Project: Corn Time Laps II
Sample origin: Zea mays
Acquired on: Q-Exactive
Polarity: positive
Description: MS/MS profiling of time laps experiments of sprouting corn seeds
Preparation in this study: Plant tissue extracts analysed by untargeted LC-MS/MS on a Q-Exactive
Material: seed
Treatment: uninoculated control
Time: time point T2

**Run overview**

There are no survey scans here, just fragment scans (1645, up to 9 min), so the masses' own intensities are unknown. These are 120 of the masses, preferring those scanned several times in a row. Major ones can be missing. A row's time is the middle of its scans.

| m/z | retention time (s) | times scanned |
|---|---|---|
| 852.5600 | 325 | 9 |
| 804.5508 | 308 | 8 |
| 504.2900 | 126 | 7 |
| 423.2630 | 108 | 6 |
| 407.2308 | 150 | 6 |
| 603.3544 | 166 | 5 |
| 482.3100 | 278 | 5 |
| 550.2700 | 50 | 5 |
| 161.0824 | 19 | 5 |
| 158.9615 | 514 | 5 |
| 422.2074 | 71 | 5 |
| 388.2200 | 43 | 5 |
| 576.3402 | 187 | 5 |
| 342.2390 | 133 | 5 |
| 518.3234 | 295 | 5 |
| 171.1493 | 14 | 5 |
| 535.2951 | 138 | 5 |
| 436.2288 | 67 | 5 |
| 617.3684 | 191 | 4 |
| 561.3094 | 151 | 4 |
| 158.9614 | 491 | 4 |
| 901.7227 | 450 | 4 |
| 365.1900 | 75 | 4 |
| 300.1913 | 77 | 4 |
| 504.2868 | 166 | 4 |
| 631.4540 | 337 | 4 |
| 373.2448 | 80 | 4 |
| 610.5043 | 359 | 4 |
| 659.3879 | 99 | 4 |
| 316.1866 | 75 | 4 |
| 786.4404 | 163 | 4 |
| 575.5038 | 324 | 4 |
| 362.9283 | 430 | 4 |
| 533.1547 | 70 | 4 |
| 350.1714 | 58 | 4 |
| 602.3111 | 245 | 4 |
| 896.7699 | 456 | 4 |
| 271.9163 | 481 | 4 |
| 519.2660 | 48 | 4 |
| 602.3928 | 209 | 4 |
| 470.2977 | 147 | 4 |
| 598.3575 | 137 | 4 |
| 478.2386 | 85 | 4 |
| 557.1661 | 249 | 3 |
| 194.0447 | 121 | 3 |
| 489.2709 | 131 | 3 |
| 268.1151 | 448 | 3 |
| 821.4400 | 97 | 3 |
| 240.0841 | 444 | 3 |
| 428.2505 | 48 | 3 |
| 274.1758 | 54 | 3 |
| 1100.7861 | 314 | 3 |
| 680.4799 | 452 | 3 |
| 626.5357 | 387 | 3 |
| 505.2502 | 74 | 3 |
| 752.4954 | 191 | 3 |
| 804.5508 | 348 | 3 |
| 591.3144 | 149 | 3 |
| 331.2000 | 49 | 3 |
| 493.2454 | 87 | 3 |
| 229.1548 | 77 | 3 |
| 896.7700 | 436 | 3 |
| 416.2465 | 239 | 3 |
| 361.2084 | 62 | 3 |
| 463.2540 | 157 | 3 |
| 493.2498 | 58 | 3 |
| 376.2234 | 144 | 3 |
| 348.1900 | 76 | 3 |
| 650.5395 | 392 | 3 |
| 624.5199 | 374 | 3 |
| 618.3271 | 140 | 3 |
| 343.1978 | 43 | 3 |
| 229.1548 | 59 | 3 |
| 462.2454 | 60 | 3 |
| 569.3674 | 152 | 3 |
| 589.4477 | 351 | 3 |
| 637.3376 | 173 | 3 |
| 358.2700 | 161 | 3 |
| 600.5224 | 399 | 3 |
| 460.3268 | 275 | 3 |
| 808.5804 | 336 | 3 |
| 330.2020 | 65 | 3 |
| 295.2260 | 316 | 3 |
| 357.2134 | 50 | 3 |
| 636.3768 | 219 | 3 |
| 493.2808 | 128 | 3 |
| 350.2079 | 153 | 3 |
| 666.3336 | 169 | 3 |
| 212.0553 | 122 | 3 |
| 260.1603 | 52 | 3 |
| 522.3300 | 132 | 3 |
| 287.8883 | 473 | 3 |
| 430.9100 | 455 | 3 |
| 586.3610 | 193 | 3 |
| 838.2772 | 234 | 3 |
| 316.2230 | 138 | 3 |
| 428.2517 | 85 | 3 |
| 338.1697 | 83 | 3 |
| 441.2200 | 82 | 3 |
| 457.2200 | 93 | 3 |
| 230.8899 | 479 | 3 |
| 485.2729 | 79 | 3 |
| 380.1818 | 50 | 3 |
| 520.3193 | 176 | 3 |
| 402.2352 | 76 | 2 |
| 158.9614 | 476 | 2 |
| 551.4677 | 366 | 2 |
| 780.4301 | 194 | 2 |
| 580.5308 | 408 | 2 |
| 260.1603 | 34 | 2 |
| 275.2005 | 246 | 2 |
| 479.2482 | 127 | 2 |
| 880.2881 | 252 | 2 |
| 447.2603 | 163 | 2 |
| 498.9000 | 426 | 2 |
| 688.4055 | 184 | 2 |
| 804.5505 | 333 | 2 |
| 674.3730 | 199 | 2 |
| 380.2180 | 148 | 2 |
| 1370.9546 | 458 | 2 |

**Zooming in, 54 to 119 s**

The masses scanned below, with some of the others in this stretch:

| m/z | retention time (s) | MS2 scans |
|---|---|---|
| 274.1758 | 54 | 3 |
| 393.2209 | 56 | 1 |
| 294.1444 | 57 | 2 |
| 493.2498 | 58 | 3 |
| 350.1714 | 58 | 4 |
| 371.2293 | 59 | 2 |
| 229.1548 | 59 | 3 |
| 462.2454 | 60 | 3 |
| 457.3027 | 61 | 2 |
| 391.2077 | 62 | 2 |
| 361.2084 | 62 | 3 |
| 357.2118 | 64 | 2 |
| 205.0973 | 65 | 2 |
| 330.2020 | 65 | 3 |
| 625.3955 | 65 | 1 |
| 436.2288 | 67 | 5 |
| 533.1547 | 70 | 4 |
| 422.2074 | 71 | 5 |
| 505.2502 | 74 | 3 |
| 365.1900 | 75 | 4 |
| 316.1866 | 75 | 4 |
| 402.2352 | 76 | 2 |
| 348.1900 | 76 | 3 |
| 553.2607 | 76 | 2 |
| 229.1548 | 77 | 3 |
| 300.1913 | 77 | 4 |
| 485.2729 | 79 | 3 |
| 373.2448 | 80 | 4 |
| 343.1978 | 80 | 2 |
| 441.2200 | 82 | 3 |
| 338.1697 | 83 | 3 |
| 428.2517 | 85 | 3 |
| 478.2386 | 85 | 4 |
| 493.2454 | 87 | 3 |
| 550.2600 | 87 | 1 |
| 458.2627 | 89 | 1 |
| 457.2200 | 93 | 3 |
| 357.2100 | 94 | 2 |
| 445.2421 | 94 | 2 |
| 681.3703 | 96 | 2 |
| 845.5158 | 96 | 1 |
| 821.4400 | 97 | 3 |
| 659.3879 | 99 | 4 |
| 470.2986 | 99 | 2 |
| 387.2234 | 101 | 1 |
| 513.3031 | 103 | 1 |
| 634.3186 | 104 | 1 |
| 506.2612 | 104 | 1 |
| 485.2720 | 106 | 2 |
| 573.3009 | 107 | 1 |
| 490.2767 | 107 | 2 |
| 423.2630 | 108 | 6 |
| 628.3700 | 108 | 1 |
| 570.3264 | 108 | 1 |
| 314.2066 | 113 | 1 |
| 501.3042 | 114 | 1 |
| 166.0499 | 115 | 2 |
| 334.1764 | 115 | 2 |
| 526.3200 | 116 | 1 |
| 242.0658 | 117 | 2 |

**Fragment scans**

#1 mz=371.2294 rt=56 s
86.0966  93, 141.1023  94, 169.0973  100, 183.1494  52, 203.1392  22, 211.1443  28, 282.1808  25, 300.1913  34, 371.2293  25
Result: Ion C17H31N4O5+, likely [M+H]+ of C17H30N4O5; structure open. Likely class: Polypeptides.
Possible structures for C17H30N4O5 [M+H]+ (probability):
- CC(C)CC(NC(=O)C1CCCN1C(=O)C(C)N)C(=O)NC(C)C(=O)O (in silico): 0.16
- other: 0.84
Annotated peaks:
- 371.2293 precursor
- 300.1913 C14H26N3O4+ loss of C3H5NO
- 282.1808 C14H24N3O3+ loss of C3H7NO2
- 211.1443 C11H19N2O2+ loss of C6H12N2O3
- 203.1392 C9H19N2O3+ loss of C8H12N2O2
- 183.1494 C10H19N2O+ loss of C7H12N2O4
- 169.0973 C8H13N2O2+
- 141.1023 C7H13N2O+
- 86.0966 C5H12N+

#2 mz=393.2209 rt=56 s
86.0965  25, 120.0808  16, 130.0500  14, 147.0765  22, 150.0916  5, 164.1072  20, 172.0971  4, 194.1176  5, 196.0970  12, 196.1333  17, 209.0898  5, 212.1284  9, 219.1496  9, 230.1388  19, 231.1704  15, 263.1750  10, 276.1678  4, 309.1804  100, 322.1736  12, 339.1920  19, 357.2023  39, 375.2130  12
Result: By mass alone: 164.1072 C10H14NO+, 150.0916 C9H12NO+, 147.0765 C5H11N2O3+, 130.0500 C5H8NO3+, 120.0808 C8H10N+, 86.0965 C5H12N+. Ranked ion formulas (unconfirmed): C17H33N2O8+ 0.24. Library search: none.

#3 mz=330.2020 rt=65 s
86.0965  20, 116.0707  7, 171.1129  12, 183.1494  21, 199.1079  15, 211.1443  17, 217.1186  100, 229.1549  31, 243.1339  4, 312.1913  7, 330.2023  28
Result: Ion C15H28N3O5+, likely [M+H]+ of C15H27N3O5; structure open. Likely class: Carboxylic acids and derivatives.
Annotated peaks:
- 330.2023 precursor
- 312.1913 C15H26N3O4+ loss of H2O
- 243.1339 C11H19N2O4+ loss of C4H9NO
- 229.1549 C11H21N2O3+ loss of C4H7NO2
- 217.1186 C9H17N2O4+ loss of C6H11NO
- 211.1443 C11H19N2O2+ loss of C4H9NO3
- 199.1079 C9H15N2O3+ loss of C6H13NO2
- 183.1494 C10H19N2O+ loss of C5H9NO4
- 171.1129 C8H15N2O2+ loss of C7H13NO3
- 116.0707 C5H10NO2+
- 86.0965 C5H12N+

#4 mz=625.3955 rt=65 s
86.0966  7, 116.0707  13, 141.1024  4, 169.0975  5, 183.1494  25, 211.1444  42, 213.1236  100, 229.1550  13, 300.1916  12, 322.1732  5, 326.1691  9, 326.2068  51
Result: By mass alone: 116.0707 C5H10NO2+, 86.0966 C5H12N+. Formula: undetermined. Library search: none.

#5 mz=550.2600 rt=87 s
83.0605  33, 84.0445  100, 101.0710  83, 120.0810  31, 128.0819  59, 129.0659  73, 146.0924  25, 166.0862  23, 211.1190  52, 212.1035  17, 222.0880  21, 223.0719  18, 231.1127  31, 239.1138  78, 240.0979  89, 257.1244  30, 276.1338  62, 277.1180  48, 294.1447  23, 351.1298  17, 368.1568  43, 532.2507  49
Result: Ion C24H36N7O8+, likely [M+H]+ of C24H35N7O8; structure open. Likely class: Polypeptides.
Possible structures for C24H35N7O8 [M+H]+ (probability):
- NC(=O)CCC(N)C(=O)NC(CCC(N)=O)C(=O)NC(CCC(N)=O)C(=O)NC(Cc1ccccc1)C(=O)O (in silico): 0.17
- CC(NC(=O)CN)C(=O)NC(CCC(N)=O)C(=O)NC(CCC(N)=O)C(=O)NC(Cc1ccccc1)C(=O)O (in silico): 0.03
- other: 0.80
Annotated peaks:
- 532.2507 C24H34N7O7+ loss of H2O
- 368.1568 C15H22N5O6+ loss of C9H14N2O2
- 351.1298 C15H19N4O6+ loss of C9H17N3O2
- 277.1180 C14H17N2O4+
- 276.1338 C14H18N3O3+
- 240.0979 C10H14N3O4+
- 231.1127 C13H15N2O2+
- 222.0880 C10H12N3O3+
- 212.1035 C9H14N3O3+
- 211.1190 C9H15N4O2+
- 166.0862 C9H12NO2+
- 146.0924 C5H12N3O2+
- 129.0659 C5H9N2O2+
- 128.0819 C5H10N3O+
- 120.0810 C8H10N+
- 101.0710 C4H9N2O+
- 84.0445 C4H6NO+
- 83.0605 C4H7N2+

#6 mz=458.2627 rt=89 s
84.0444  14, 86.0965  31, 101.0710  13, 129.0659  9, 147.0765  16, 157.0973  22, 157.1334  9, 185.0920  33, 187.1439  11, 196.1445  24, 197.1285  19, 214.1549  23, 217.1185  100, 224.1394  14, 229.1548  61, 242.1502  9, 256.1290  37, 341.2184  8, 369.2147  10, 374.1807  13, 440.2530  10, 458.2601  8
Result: Ion C20H36N5O7+, likely [M+H]+ of C20H35N5O7; structure open.
Annotated peaks:
- 458.2601 precursor
- 374.1807 C18H24N5O4+
- 341.2184 C16H29N4O4+ loss of C4H7NO3
- 256.1290 C11H18N3O4+
- 242.1502 C11H20N3O3+
- 229.1548 C11H21N2O3+
- 224.1394 C11H18N3O2+
- 217.1185 C9H17N2O4+
- 214.1549 C10H20N3O2+
- 197.1285 C10H17N2O2+
- 196.1445 C10H18N3O+
- 187.1439 C9H19N2O2+
- 185.0920 C8H13N2O3+
- 157.1334 C8H17N2O+
- 157.0973 C7H13N2O2+
- 147.0765 C5H11N2O3+
- 129.0659 C5H9N2O2+
- 101.0710 C4H9N2O+
- 86.0965 C5H12N+
- 84.0444 C4H6NO+

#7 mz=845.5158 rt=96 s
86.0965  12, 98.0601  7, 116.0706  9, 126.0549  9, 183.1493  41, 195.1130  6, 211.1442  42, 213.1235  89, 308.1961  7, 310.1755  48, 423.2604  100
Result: The ion is C42H69N8O10+. Likely class: Polypeptides.
Annotated peaks:
- 310.1755 C15H24N3O4+
- 308.1961 C16H26N3O3+
- 213.1235 C10H17N2O3+
- 211.1442 C11H19N2O2+
- 195.1130 C10H15N2O2+
- 183.1493 C10H19N2O+
- 126.0549 C6H8NO2+
- 116.0706 C5H10NO2+
- 98.0601 C5H8NO+
- 86.0965 C5H12N+

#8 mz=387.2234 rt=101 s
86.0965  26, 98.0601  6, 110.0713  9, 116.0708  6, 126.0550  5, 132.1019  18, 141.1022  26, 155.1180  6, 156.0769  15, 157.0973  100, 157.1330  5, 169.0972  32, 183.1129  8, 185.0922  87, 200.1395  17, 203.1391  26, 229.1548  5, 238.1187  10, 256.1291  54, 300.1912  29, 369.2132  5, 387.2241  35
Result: Ion C17H31N4O6+, likely [M+H]+ of C17H30N4O6; structure open. Likely class: Polypeptides.
Annotated peaks:
- 387.2241 precursor
- 369.2132 C17H29N4O5+ loss of H2O
- 300.1912 C14H26N3O4+ loss of C3H5NO2
- 256.1291 C11H18N3O4+ loss of C6H13NO2
- 238.1187 C11H16N3O3+ loss of C6H15NO3
- 229.1548 C11H21N2O3+ loss of C6H10N2O3
- 203.1391 C9H19N2O3+ loss of C8H12N2O3
- 200.1395 C9H18N3O2+ loss of C8H13NO4
- 185.0922 C8H13N2O3+
- 183.1129 C9H15N2O2+
- 169.0972 C8H13N2O2+
- 157.1330 C8H17N2O+
- 157.0973 C7H13N2O2+
- 156.0769 C6H10N3O2+
- 155.1180 C8H15N2O+
- 141.1022 C7H13N2O+
- 132.1019 C6H14NO2+
- 126.0550 C6H8NO2+
- 116.0708 C5H10NO2+
- 110.0713 C5H8N3+
- 98.0601 C5H8NO+
- 86.0965 C5H12N+

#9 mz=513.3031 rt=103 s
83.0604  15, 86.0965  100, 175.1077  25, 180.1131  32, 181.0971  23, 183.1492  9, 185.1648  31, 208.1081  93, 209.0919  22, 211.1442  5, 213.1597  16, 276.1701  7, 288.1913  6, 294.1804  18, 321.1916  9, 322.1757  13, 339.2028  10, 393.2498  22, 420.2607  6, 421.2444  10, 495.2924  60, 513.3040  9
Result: Ion C23H41N6O7+, likely [M+H]+ of C23H40N6O7; structure open. Likely class: Polypeptides.
Possible structures for C23H40N6O7 [M+H]+ (probability):
- CC(C)CC(NC(=O)C1CCCN1C(=O)C(N)CCC(N)=O)C(=O)NC(C(=O)NCC(=O)O)C(C)C (in silico): 0.10
- other: 0.90
Annotated peaks:
- 513.3040 precursor
- 495.2924 C23H39N6O6+ loss of H2O
- 421.2444 C21H33N4O5+ loss of C2H8N2O2
- 420.2607 C21H34N5O4+ loss of C2H7NO3
- 393.2498 C20H33N4O4+ loss of C3H8N2O3
- 339.2028 C16H27N4O4+ loss of C7H14N2O3
- 322.1757 C16H24N3O4+ loss of C7H17N3O3
- 294.1804 C15H24N3O3+
- 288.1913 C13H26N3O4+
- 276.1701 C15H22N3O2+
- 213.1597 C11H21N2O2+
- 211.1442 C11H19N2O2+
- 209.0919 C10H13N2O3+
- 208.1081 C10H14N3O2+
- 185.1648 C10H21N2O+
- 183.1492 C10H19N2O+
- 181.0971 C9H13N2O2+
- 180.1131 C9H14N3O+
- 175.1077 C7H15N2O3+
- 86.0965 C5H12N+
- 83.0604 C4H7N2+

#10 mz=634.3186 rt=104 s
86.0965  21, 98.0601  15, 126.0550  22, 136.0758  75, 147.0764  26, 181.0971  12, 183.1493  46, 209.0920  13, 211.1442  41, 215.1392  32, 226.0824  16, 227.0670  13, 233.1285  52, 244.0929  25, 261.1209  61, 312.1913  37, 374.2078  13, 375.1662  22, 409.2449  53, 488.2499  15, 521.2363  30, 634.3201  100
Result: Ion C29H44N7O9+, likely [M+H]+ of C29H43N7O9; structure open. Likely class: Polypeptides.
Annotated peaks:
- 634.3201 precursor
- 521.2363 C23H33N6O8+ loss of C6H11NO
- 488.2499 C24H34N5O6+ loss of C5H10N2O3
- 374.2078 C20H28N3O4+
- 312.1913 C15H26N3O4+
- 233.1285 C13H17N2O2+
- 215.1392 C10H19N2O3+
- 211.1442 C11H19N2O2+
- 209.0920 C10H13N2O3+
- 183.1493 C10H19N2O+
- 181.0971 C9H13N2O2+
- 147.0764 C5H11N2O3+
- 136.0758 C8H10NO+
- 126.0550 C6H8NO2+
- 98.0601 C5H8NO+
- 86.0965 C5H12N+

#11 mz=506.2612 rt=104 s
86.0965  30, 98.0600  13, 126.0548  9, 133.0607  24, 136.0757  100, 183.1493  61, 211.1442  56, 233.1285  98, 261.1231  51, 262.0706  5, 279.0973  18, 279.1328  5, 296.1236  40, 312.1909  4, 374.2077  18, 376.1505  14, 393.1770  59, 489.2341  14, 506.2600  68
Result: Ion C24H36N5O7+, likely [M+H]+ of C24H35N5O7; structure open.
Possible structures for C24H35N5O7 [M+H]+ (probability):
- CC(C)CC(N)C(=O)N1CCCC1C(=O)NC(Cc1ccc(O)cc1)C(=O)NC(CC(N)=O)C(=O)O (in silico): 0.06
- CCC(C)C(N)C(=O)N1CCCC1C(=O)NC(Cc1ccc(O)cc1)C(=O)NC(CC(N)=O)C(=O)O (in silico): 0.04
- other: 0.90
Annotated peaks:
- 506.2600 precursor
- 489.2341 C24H33N4O7+ loss of NH3
- 393.1770 C18H25N4O6+ loss of C6H11NO
- 376.1505 C18H22N3O6+ loss of C6H14N2O
- 374.2077 C20H28N3O4+ loss of C4H8N2O3
- 312.1909 C15H26N3O4+ loss of C9H10N2O3
- 296.1236 C13H18N3O5+
- 279.0973 C13H15N2O5+
- 262.0706 C13H12NO5+
- 261.1231 C14H17N2O3+
- 233.1285 C13H17N2O2+
- 211.1442 C11H19N2O2+
- 183.1493 C10H19N2O+
- 136.0757 C8H10NO+
- 133.0607 C4H9N2O3+
- 126.0548 C6H8NO2+
- 98.0600 C5H8NO+
- 86.0965 C5H12N+

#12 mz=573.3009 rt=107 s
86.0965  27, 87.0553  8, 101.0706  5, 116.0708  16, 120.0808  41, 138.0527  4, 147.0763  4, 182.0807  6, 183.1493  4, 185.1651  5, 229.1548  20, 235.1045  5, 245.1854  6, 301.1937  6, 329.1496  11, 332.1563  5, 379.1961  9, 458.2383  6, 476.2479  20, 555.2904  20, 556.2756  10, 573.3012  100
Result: Losses from the precursor: NH3 to 556.2756, H2O to 555.2904. Ranked ion formulas (unconfirmed): C27H45N2O11+ 0.86. Assuming C27H45N2O11+: assigned ions: 556.2756 C27H42NO11+, 555.2904 C27H43N2O10+, 476.2479 C22H38NO10+, 458.2383 C22H36NO9+, 379.1961 C17H31O9+, 332.1563 C11H26NO10+, 301.1937 C23H25+, 245.1854 C12H25N2O3+, 229.1548 C11H21N2O3+, 185.1651 C10H21N2O+, 183.1493 C10H19N2O+, 182.0807 C9H12NO3+, 147.0763 C5H11N2O3+, 120.0808 C8H10N+, 116.0708 C5H10NO2+, 101.0706 C4H9N2O+, 87.0553 C3H7N2O+, 86.0965 C5H12N+. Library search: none.

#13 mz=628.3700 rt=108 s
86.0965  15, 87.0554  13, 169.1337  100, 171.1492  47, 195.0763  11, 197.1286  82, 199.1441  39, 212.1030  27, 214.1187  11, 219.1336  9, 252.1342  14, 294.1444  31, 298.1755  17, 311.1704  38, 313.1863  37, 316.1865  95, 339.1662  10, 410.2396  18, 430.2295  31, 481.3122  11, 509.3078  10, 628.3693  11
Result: Ion C28H50N7O9+, likely [M+H]+ of C28H49N7O9; structure open. Likely class: Polypeptides.
Annotated peaks:
- 628.3693 precursor
- 509.3078 C24H41N6O6+ loss of C4H9NO3
- 430.2295 C18H32N5O7+ loss of C10H18N2O2
- 298.1755 C14H24N3O4+
- 294.1444 C14H20N3O4+
- 252.1342 C12H18N3O3+
- 219.1336 C9H19N2O4+
- 214.1187 C9H16N3O3+
- 212.1030 C9H14N3O3+
- 199.1441 C10H19N2O2+
- 197.1286 C10H17N2O2+
- 195.0763 C9H11N2O3+
- 171.1492 C9H19N2O+
- 169.1337 C9H17N2O+
- 87.0554 C3H7N2O+
- 86.0965 C5H12N+

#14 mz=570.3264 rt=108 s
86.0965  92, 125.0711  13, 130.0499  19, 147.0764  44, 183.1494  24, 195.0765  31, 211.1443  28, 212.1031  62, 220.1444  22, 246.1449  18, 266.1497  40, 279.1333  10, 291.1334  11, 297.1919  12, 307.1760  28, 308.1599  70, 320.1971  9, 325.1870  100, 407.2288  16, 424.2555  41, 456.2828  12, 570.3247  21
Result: Tentative composition C25H44N7O8+. This scan alone may not settle the call.
Annotated peaks:
- 570.3247 precursor
- 456.2828 C21H38N5O6+ loss of C4H6N2O2
- 424.2555 C20H34N5O5+ loss of C5H10N2O3
- 407.2288 C20H31N4O5+ loss of C5H13N3O3
- 320.1971 C17H26N3O3+
- 308.1599 C15H22N3O4+
- 291.1334 C15H19N2O4+
- 279.1333 C14H19N2O4+
- 266.1497 C13H20N3O3+
- 220.1444 C12H18N3O+
- 212.1031 C9H14N3O3+
- 211.1443 C11H19N2O2+
- 195.0765 C9H11N2O3+
- 183.1494 C10H19N2O+
- 147.0764 C5H11N2O3+
- 130.0499 C5H8NO3+
- 125.0711 C6H9N2O+
- 86.0965 C5H12N+

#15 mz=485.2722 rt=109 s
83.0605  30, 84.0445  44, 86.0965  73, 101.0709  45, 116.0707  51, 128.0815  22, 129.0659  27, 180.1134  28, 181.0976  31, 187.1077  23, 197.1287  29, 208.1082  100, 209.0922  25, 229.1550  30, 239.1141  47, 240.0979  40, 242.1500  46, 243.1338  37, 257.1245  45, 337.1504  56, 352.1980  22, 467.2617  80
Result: Ion C21H37N6O7+, likely [M+H]+ of C21H36N6O7; structure open. Likely class: Polypeptides.
Annotated peaks:
- 467.2617 C21H35N6O6+ loss of H2O
- 352.1980 C16H26N5O4+ loss of C5H11NO3
- 337.1504 C15H21N4O5+ loss of C6H16N2O2
- 257.1245 C10H17N4O4+
- 243.1338 C11H19N2O4+
- 242.1500 C11H20N3O3+
- 240.0979 C10H14N3O4+
- 239.1141 C10H15N4O3+
- 229.1550 C11H21N2O3+
- 209.0922 C10H13N2O3+
- 208.1082 C10H14N3O2+
- 197.1287 C10H17N2O2+
- 187.1077 C8H15N2O3+
- 181.0976 C9H13N2O2+
- 180.1134 C9H14N3O+
- 129.0659 C5H9N2O2+
- 128.0815 C5H10N3O+
- 116.0707 C5H10NO2+
- 101.0709 C4H9N2O+
- 86.0965 C5H12N+
- 84.0445 C4H6NO+
- 83.0605 C4H7N2+

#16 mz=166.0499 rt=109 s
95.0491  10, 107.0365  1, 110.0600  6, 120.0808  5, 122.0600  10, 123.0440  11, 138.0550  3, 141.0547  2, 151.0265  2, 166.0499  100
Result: Level 3: C8H7NO3 | [M+H]+ | Coixol or isomer | COc1ccc2[nH]c(=O)oc2c1. Belongs to Benzoxazoles.
Annotated peaks:
- 166.0499 precursor
- 151.0265 C7H5NO3+•
- 138.0550 C7H8NO2+ loss of CO
- 123.0440 C7H7O2+ loss of HNCO
- 122.0600 C7H8NO+ loss of CO2
- 110.0600 C6H8NO+ loss of C2O2
- 95.0491 C6H7O+ loss of C2HNO2

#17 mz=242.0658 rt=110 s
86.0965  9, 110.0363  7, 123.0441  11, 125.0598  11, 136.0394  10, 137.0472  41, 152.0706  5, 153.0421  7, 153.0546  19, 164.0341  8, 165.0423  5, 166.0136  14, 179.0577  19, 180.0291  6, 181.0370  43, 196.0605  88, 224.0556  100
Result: The ion is C10H12NO6+.
Annotated peaks:
- 224.0556 C10H10NO5+ loss of H2O
- 196.0605 C9H10NO4+ loss of CH2O2
- 181.0370 C8H7NO4+•
- 180.0291 C8H6NO4+ loss of C2H6O2
- 179.0577 C9H9NO3+•
- 166.0136 C7H4NO4+ loss of C3H8O2
- 164.0341 C8H6NO3+ loss of C2H6O3
- 153.0546 C8H9O3+ loss of C2H3NO3
- 152.0706 C8H10NO2+ loss of C2H2O4
- 137.0472 C7H7NO2+•
- 136.0394 C7H6NO2+ loss of C3H6O4
- 125.0598 C7H9O2+ loss of C3H3NO4
- 123.0441 C7H7O2+ loss of C3H5NO4

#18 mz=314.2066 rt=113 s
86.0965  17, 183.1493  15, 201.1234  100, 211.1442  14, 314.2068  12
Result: Level 3: related to the [M+H]+ ion of diprotin A, CCC(C)C(N)C(=O)N1CCCC1C(=O)NC(C(=O)O)C(C)CC, with -C2H4 (-28.0313 Da). Ion C15H28N3O4+, neutral C15H27N3O4. The scaffold is a hypothesis.
Annotated peaks:
- 314.2068 precursor
- 211.1442 C11H19N2O2+ loss of C4H9NO2
- 201.1234 C9H17N2O3+ loss of C6H11NO
- 183.1493 C10H19N2O+ loss of C5H9NO3
- 86.0965 C5H12N+

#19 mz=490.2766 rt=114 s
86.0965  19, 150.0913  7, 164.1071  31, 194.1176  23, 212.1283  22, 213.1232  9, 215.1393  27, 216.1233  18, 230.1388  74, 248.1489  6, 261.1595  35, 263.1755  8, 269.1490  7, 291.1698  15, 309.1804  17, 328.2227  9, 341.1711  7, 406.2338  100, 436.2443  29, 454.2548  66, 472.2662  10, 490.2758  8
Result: Ion C22H40N3O9+, likely [M+H]+ of C22H39N3O9; structure open. Likely class: Carboxylic acids and derivatives.
Annotated peaks:
- 490.2758 precursor
- 472.2662 C22H38N3O8+ loss of H2O
- 454.2548 C22H36N3O7+ loss of 2 H2O
- 436.2443 C22H34N3O6+ loss of 3 H2O
- 406.2338 C21H32N3O5+
- 341.1711 C16H25N2O6+ loss of C6H15NO3
- 328.2227 C16H30N3O4+ loss of C6H10O5
- 309.1804 C16H25N2O4+ loss of C6H15NO5
- 269.1490 C13H21N2O4+
- 263.1755 C15H23N2O2+
- 261.1595 C15H21N2O2+
- 248.1489 C11H22NO5+
- 230.1388 C11H20NO4+
- 216.1233 C10H18NO4+
- 215.1393 C10H19N2O3+
- 213.1232 C10H17N2O3+
- 212.1283 C11H18NO3+
- 194.1176 C11H16NO2+
- 164.1071 C10H14NO+
- 150.0913 C9H12NO+
- 86.0965 C5H12N+

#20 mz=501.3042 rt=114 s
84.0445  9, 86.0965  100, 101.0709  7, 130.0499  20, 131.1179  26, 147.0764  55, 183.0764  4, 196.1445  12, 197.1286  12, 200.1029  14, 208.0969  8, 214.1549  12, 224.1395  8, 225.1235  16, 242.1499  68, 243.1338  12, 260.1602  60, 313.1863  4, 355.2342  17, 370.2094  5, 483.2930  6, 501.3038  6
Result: Ion C22H41N6O7+, likely [M+H]+ of C22H40N6O7; structure open. Likely class: Polypeptides.
Possible structures for C22H40N6O7 [M+H]+ (probability):
- CC(C)CC(NC(=O)C(N)CCC(N)=O)C(=O)NC(CC(C)C)C(=O)NC(CCC(N)=O)C(=O)O (in silico): 0.11
- CCC(C)C(NC(=O)C(N)CCC(N)=O)C(=O)NC(CC(C)C)C(=O)NC(CCC(N)=O)C(=O)O (in silico): 0.04
- other: 0.85
Annotated peaks:
- 501.3038 precursor
- 483.2930 C22H39N6O6+ loss of H2O
- 370.2094 C16H28N5O5+ loss of C6H13NO2
- 355.2342 C17H31N4O4+ loss of C5H10N2O3
- 313.1863 C14H25N4O4+ loss of C8H16N2O3
- 260.1602 C11H22N3O4+
- 243.1338 C11H19N2O4+
- 242.1499 C11H20N3O3+
- 225.1235 C11H17N2O3+
- 224.1395 C11H18N3O2+
- 214.1549 C10H20N3O2+
- 208.0969 C11H14NO3+
- 200.1029 C8H14N3O3+
- 197.1286 C10H17N2O2+
- 196.1445 C10H18N3O+
- 183.0764 C8H11N2O3+
- 147.0764 C5H11N2O3+
- 131.1179 C6H15N2O+
- 130.0499 C5H8NO3+
- 101.0709 C4H9N2O+
- 86.0965 C5H12N+
- 84.0445 C4H6NO+

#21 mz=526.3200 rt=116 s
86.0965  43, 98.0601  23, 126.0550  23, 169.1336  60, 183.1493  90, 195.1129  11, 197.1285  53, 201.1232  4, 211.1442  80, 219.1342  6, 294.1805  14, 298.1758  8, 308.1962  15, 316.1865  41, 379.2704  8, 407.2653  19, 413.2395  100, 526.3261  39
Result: Ion C25H44N5O7+, likely [M+H]+ of C25H43N5O7; structure open. Likely class: Polypeptides.
Annotated peaks:
- 526.3261 precursor
- 413.2395 C19H33N4O6+ loss of C6H11NO
- 407.2653 C21H35N4O4+ loss of C4H9NO3
- 316.1865 C14H26N3O5+
- 308.1962 C16H26N3O3+
- 298.1758 C14H24N3O4+
- 294.1805 C15H24N3O3+
- 219.1342 C9H19N2O4+
- 211.1442 C11H19N2O2+
- 201.1232 C9H17N2O3+
- 197.1285 C10H17N2O2+
- 195.1129 C10H15N2O2+
- 183.1493 C10H19N2O+
- 169.1336 C9H17N2O+
- 126.0550 C6H8NO2+
- 98.0601 C5H8NO+
- 86.0965 C5H12N+

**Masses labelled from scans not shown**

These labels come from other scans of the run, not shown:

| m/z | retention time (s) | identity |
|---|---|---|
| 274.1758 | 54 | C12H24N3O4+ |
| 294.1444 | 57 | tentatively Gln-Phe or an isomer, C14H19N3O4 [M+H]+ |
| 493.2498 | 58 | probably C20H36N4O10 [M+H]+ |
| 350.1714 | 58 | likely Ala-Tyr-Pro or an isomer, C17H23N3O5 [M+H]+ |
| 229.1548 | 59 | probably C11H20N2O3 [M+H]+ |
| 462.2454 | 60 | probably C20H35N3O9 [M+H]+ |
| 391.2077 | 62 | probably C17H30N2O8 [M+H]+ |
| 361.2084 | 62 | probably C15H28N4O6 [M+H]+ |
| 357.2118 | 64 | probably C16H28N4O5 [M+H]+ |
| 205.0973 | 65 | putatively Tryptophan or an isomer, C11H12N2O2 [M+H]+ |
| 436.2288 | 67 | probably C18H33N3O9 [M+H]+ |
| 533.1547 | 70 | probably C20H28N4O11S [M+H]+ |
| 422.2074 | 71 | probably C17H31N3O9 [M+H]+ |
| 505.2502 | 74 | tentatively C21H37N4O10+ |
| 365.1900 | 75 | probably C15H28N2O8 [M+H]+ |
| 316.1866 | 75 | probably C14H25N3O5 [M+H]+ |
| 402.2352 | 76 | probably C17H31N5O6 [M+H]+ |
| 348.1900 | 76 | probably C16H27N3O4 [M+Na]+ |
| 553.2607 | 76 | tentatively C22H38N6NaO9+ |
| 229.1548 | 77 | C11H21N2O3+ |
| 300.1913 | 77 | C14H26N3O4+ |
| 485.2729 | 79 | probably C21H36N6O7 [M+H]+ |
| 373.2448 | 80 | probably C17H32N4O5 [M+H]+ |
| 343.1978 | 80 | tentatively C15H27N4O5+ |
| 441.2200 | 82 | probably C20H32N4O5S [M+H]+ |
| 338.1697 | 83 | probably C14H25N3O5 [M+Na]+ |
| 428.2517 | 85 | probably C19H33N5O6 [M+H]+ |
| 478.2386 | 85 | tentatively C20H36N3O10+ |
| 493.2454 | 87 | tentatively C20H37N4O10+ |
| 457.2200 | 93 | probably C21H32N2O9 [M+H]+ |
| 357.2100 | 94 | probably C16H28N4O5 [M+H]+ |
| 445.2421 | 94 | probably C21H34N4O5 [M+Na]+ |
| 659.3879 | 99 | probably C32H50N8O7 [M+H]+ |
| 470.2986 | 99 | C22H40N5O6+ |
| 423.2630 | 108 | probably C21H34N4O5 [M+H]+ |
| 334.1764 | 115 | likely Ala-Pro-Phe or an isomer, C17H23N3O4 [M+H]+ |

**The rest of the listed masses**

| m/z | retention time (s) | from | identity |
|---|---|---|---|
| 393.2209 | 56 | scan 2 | no label |
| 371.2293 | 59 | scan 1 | probably C17H30N4O5 [M+H]+ |
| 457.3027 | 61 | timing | probably [2M+H]+ of the molecule that gives 229.1548 (C11H20N2O3) |
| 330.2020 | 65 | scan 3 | probably C15H27N3O5 [M+H]+ |
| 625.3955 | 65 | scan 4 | no label |
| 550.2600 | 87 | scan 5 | probably C24H35N7O8 [M+H]+ |
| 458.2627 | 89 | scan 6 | probably C20H35N5O7 [M+H]+ |
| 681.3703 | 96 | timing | probably [M+Na]+ of the molecule that gives 659.3879 (C32H50N8O7) |
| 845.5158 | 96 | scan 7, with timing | probably [2M+H]+ of the molecule that gives 445.2421 (C21H34N4O5) |
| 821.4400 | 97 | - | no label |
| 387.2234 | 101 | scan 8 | probably C17H30N4O6 [M+H]+ |
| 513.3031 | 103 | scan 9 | probably C23H40N6O7 [M+H]+ |
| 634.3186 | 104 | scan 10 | probably C29H43N7O9 [M+H]+ |
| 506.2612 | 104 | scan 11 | probably C24H35N5O7 [M+H]+ |
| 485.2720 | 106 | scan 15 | probably C21H36N6O7 [M+H]+ |
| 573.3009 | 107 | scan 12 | no label |
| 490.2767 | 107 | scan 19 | probably C22H39N3O9 [M+H]+ |
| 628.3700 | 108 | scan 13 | probably C28H49N7O9 [M+H]+ |
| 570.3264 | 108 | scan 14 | tentatively C25H44N7O8+ |
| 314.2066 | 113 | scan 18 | probably C15H27N3O4 [M+H]+ |
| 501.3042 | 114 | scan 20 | probably C22H40N6O7 [M+H]+ |
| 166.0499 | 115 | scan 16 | tentatively Coixol or an isomer, C8H7NO3 [M+H]+ |
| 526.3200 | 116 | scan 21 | probably C25H43N5O7 [M+H]+ |
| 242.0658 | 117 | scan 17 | C10H12NO6+ |

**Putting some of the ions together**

- At 59 s, 2 masses probably come from one molecule, C11H20N2O3: 229.1548 [M+H]+ and 457.3027 [2M+H]+.
- At 94 s, 2 masses probably come from one molecule, C21H34N4O5: 445.2421 [M+Na]+ and 845.5158 [2M+H]+.
- At 99 s, 2 masses probably come from one molecule, C32H50N8O7: 659.3879 [M+H]+ and 681.3703 [M+Na]+.